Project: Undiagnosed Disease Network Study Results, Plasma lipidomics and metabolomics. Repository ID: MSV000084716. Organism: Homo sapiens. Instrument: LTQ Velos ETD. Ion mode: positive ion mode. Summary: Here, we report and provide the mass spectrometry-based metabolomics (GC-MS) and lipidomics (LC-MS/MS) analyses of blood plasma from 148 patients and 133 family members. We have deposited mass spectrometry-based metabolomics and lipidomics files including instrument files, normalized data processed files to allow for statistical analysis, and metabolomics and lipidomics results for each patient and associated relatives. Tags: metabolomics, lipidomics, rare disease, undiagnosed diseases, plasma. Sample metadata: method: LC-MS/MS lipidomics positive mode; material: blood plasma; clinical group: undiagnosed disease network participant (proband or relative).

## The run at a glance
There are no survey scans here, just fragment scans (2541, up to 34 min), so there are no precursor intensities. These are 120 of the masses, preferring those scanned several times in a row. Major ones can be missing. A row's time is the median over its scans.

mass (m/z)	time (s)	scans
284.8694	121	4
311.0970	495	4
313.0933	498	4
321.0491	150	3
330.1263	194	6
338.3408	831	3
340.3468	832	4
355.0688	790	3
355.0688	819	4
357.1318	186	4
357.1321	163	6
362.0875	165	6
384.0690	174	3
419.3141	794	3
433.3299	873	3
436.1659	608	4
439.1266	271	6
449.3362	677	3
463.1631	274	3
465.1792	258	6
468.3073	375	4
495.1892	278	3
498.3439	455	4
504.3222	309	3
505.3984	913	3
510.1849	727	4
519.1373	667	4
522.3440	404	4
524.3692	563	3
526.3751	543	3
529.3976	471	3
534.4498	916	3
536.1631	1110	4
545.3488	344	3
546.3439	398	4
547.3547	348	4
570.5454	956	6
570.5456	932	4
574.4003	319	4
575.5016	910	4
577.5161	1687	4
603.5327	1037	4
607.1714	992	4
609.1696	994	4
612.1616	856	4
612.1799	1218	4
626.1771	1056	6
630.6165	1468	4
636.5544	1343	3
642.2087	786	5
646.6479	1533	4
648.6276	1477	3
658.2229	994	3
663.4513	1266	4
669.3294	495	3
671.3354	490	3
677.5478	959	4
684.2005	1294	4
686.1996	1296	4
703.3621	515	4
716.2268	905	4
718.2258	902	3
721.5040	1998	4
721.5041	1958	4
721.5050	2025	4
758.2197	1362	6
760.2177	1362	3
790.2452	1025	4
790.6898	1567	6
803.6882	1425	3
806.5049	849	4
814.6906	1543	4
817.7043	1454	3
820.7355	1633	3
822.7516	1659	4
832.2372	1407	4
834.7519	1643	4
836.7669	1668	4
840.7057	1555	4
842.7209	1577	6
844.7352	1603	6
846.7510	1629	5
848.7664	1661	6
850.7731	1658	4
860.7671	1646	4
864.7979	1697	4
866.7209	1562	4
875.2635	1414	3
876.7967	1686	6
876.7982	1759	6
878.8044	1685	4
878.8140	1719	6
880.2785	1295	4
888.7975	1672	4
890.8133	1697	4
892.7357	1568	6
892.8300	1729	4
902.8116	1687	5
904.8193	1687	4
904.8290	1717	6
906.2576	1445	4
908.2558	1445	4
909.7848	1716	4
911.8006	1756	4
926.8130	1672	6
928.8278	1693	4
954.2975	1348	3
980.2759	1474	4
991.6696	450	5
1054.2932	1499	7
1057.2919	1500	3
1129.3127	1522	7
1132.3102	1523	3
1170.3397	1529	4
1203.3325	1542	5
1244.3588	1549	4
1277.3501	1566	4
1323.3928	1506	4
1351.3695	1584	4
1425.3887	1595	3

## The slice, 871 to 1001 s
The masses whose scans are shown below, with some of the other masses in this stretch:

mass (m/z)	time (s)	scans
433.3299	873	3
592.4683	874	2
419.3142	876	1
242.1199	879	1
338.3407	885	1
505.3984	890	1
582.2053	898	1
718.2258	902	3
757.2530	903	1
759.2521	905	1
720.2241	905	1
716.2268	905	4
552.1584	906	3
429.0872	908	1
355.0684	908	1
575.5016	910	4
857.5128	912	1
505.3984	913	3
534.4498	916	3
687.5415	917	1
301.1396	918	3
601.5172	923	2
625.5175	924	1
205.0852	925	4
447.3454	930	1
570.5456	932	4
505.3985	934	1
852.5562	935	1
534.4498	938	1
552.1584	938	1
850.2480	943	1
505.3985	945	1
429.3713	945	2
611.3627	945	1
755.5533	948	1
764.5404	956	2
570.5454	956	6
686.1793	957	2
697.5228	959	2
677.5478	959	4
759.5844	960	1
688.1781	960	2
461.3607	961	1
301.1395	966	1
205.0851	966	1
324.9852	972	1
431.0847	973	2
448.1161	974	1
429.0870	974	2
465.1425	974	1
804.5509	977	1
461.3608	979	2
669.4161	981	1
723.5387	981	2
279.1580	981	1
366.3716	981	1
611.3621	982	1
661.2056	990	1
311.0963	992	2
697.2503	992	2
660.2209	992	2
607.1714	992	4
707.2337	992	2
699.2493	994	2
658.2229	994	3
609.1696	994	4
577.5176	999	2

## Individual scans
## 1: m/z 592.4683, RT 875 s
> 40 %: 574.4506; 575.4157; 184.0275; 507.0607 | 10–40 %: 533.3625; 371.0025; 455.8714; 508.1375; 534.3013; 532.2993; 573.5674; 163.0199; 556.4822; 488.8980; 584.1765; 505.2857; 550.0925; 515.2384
Composition C32H67NO6P+; not identified further. A better scan would help confirm this. Some main peaks are unassigned, so the spectrum may be mixed.

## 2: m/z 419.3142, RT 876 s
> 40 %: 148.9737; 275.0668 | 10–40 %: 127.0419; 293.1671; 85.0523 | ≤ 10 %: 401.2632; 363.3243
Composition C26H43O4+; not identified further. A better scan would help confirm this. Some main peaks are unassigned, so the spectrum may be mixed.

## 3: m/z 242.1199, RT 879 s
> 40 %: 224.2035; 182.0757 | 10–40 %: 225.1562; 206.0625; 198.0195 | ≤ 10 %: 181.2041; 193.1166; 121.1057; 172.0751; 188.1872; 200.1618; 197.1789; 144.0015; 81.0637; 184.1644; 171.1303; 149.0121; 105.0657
Tentative composition C12H20NO2S+. A better scan would help confirm this. Some main peaks are unassigned, so the spectrum may be mixed.

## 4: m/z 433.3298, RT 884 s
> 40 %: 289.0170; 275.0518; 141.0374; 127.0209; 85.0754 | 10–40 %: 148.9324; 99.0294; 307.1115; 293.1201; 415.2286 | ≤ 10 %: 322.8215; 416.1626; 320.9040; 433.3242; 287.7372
Tentative composition C27H45O4+. A better scan would help confirm this. Some main peaks are unassigned, so the spectrum may be mixed.

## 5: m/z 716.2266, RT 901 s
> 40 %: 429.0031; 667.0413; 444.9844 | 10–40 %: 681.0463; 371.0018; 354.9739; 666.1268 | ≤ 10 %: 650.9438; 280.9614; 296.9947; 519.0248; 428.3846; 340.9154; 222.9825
Likely siloxane background ion. A better scan would help confirm this.

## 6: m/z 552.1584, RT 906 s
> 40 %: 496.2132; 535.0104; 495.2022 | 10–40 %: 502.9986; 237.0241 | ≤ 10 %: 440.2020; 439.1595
Likely siloxane background ion. A better scan would help confirm this.

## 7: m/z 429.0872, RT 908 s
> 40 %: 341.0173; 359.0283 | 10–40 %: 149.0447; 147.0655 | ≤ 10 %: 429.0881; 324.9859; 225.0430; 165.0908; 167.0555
Likely siloxane background ion.

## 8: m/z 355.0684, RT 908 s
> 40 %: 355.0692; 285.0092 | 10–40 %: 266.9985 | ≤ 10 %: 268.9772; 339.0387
Likely siloxane background ion.

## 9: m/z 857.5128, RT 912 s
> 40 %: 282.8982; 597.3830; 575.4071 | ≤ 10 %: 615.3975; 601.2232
Tentative composition C43H79NaO13P+. A better scan would help confirm this.

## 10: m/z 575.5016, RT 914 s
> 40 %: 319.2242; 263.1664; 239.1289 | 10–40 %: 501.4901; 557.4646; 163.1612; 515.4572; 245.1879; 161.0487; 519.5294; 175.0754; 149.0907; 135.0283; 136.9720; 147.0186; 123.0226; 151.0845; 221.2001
Tentative composition C37H67O4+. A better scan would help confirm this.

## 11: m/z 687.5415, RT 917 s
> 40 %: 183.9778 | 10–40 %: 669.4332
Composition C38H76N2O6P+; not identified further. A better scan would help confirm this.

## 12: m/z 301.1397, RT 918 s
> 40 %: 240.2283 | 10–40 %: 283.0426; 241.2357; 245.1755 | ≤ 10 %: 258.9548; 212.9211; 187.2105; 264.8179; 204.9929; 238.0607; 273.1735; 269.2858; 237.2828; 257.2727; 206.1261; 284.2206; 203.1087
Composition C16H22NaO4+; not identified further. This ion alone may not settle the call.

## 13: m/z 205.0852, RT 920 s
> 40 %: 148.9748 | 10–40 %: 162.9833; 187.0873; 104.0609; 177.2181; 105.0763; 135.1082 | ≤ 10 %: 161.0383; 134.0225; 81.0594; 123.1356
Tentative composition C12H13O3+. A better scan would help confirm this. Some main peaks are unassigned, so the spectrum may be mixed.

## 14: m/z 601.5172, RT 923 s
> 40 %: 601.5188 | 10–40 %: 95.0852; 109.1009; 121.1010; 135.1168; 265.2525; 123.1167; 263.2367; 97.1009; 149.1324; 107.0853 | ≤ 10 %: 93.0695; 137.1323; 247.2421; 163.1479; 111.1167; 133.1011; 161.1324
Likely formula C39H70O5 ([M+H-H2O]+, ion C39H69O4+).
Fragment ions:
- m/z 93.0695 C7H9+
- m/z 95.0852 C7H11+
- m/z 97.1009 C7H13+
- m/z 107.0853 C8H11+
- m/z 109.1009 C8H13+
- m/z 111.1167 C8H15+
- m/z 121.1010 C9H13+
- m/z 123.1167 C9H15+
- m/z 133.1011 C10H13+
- m/z 135.1168 C10H15+
- m/z 137.1323 C10H17+
- m/z 149.1324 C11H17+
- m/z 161.1324 C12H17+
- m/z 163.1479 C12H19+
- m/z 247.2421 C18H31+
- m/z 263.2367 C18H31O+
- m/z 265.2525 C18H33O+
- m/z 601.5188 C39H69O4+ precursor

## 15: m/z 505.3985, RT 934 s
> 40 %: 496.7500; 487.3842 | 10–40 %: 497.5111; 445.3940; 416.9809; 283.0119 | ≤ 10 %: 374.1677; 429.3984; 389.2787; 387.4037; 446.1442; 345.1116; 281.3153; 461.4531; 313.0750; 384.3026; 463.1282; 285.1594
Tentative composition C30H53N2O4+. A better scan would help confirm this. Some main peaks are unassigned, so the spectrum may be mixed.

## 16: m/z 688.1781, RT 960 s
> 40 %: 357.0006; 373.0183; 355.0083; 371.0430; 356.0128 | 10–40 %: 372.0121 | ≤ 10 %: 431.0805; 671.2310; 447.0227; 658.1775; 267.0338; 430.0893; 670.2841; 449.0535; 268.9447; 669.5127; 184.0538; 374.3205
Likely siloxane background ion. A better scan would help confirm this.

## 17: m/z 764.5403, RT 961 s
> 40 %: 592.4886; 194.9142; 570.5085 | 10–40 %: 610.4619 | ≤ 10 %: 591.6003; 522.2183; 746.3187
Tentative composition C40H79NO10P+. A better scan would help confirm this.

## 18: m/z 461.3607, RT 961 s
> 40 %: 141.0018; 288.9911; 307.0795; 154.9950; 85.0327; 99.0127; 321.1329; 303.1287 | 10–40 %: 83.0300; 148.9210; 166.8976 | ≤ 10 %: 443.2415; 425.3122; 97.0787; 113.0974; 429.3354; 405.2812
Composition C29H49O4+; not identified further. A better scan would help confirm this. Some main peaks are unassigned, so the spectrum may be mixed.

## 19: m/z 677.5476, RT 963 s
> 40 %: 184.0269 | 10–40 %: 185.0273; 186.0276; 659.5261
Tentative composition C37H76N2O6P+. What was isolated is the M+2 isotope of that ion.

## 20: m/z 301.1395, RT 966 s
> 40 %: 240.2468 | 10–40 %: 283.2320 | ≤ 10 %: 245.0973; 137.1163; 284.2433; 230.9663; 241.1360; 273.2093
Composition C16H22NaO4+; not identified further. This ion alone may not settle the call.

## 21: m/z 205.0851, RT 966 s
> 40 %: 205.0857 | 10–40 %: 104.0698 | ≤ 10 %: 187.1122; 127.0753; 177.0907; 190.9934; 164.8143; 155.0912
Tentative composition C12H13O3+. A better scan would help confirm this.

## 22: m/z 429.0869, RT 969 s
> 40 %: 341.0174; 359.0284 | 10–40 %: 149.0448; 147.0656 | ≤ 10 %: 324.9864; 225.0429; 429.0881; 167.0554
Likely siloxane background ion.

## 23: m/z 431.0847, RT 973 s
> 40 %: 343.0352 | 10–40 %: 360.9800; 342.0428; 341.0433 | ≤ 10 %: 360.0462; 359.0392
Likely inorganic or metal-containing ion. A better scan would help confirm this.

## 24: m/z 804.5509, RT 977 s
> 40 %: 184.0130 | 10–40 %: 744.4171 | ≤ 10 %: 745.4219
Tentative composition C46H79NO8P+. A better scan would help confirm this.

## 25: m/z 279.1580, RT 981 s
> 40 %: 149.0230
Likely formula C16H22O4 ([M+H]+, ion C16H23O4+).
Fragment ions:
- m/z 149.0230 C8H5O3+
Chance of each structure for C16H22O4 [M+H]+:
- 27% Dibutyl phthalate, CCCCOC(=O)c1ccccc1C(=O)OCCCC
- 8% Diisobutyl phthalate, CC(C)COC(=O)c1ccccc1C(=O)OCC(C)C
- 7% Octyl hydrogen phthalate, CCCCCCCCOC(=O)c1ccccc1C(=O)O
- 58% none of these

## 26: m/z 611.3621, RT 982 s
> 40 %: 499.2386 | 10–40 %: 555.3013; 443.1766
Tentative composition C40H52O3P+. Likely class: Benzene and substituted derivatives.
Fragment ions:
- m/z 443.1766 C28H28O3P+
- m/z 499.2386 C32H36O3P+
- m/z 555.3013 C36H44O3P+
Chance of each structure for C40H51O3P [M+H]+:
- 10% CC(C)(C)c1ccc(OP(Oc2ccc(-c3ccccc3)cc2)Oc2ccc(C(C)(C)C)cc2C(C)(C)C)c(C(C)(C)C)c1 (in silico)
- 90% none of these

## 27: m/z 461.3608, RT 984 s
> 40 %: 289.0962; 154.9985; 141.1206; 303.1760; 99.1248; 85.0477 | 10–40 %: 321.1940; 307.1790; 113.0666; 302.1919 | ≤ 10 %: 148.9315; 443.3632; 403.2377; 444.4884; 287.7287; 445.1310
Tentative composition C29H49O4+. A better scan would help confirm this. Some main peaks are unassigned, so the spectrum may be mixed.

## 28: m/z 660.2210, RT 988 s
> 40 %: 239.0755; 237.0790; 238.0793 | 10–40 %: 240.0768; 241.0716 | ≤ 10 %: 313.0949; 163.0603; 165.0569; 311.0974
No annotation.

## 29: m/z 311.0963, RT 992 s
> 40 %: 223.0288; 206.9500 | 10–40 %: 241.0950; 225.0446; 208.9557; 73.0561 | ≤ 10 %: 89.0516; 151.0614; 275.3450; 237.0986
Likely siloxane background ion. A better scan would help confirm this.

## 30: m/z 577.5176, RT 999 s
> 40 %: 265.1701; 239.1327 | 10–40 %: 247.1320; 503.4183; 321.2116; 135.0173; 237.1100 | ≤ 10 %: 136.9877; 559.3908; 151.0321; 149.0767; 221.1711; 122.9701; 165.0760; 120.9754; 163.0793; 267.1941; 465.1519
Composition C37H69O4+; not identified further. A better scan would help confirm this. Some main peaks are unassigned, so the spectrum may be mixed.

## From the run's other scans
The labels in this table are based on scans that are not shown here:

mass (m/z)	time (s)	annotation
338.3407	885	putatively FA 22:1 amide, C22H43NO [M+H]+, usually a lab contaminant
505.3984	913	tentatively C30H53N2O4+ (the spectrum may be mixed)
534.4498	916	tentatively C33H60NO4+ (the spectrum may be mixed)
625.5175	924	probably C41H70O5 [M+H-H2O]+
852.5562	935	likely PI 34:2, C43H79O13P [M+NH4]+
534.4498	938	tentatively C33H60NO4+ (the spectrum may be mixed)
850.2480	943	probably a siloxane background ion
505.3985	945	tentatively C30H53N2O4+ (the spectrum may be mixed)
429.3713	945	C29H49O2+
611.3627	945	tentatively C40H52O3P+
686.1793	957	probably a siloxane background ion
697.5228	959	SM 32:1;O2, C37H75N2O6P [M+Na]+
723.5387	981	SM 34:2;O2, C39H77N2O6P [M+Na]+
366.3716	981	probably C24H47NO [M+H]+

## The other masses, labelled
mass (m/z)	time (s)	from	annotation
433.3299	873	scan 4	tentatively C27H45O4+ (the spectrum may be mixed)
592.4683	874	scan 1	probably C32H67NO6P+ (the spectrum may be mixed)
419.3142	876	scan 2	probably C26H43O4+ (the spectrum may be mixed)
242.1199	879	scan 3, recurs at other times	tentatively C12H20NO2S+ (the spectrum may be mixed) (perhaps background, or a peak's tail)
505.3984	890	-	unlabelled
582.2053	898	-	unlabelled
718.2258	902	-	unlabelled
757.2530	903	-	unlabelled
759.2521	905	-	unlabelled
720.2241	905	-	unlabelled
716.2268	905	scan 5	probably a siloxane background ion
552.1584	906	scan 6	probably a siloxane background ion
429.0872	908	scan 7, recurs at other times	probably a siloxane background ion (perhaps background, or a peak's tail)
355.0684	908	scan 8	probably a siloxane background ion
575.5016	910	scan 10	tentatively C37H67O4+
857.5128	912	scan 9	tentatively C43H79NaO13P+
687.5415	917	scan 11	probably C38H76N2O6P+
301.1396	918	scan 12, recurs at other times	probably C16H22NaO4+ (perhaps background, or a peak's tail)
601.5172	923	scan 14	probably C39H70O5 [M+H-H2O]+
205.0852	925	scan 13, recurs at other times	tentatively C12H13O3+ (the spectrum may be mixed) (perhaps background, or a peak's tail)
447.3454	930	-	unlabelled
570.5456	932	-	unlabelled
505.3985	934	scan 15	tentatively C30H53N2O4+ (the spectrum may be mixed)
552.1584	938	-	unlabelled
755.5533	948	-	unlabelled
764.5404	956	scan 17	tentatively C40H79NO10P+
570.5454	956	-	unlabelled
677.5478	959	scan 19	perhaps an isotope peak of C37H76N2O6P+
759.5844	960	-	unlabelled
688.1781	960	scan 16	probably a siloxane background ion
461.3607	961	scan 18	probably C29H49O4+ (the spectrum may be mixed)
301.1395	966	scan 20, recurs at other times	probably C16H22NaO4+ (perhaps background, or a peak's tail)
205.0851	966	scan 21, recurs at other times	tentatively C12H13O3+ (perhaps background, or a peak's tail)
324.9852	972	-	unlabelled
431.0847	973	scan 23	probably an inorganic or metal-containing ion
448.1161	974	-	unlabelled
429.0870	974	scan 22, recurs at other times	probably a siloxane background ion (perhaps background, or a peak's tail)
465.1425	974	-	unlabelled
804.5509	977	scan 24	tentatively C46H79NO8P+
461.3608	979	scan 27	tentatively C29H49O4+ (the spectrum may be mixed)
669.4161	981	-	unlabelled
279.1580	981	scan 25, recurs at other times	probably C16H22O4 [M+H]+ (perhaps background, or a peak's tail)
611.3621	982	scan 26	tentatively C40H52O3P+
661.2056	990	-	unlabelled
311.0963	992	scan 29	probably a siloxane background ion
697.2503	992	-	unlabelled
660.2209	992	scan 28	unlabelled
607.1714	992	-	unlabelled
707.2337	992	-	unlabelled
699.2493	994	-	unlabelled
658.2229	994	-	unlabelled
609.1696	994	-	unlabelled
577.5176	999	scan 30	probably C37H69O4+ (the spectrum may be mixed)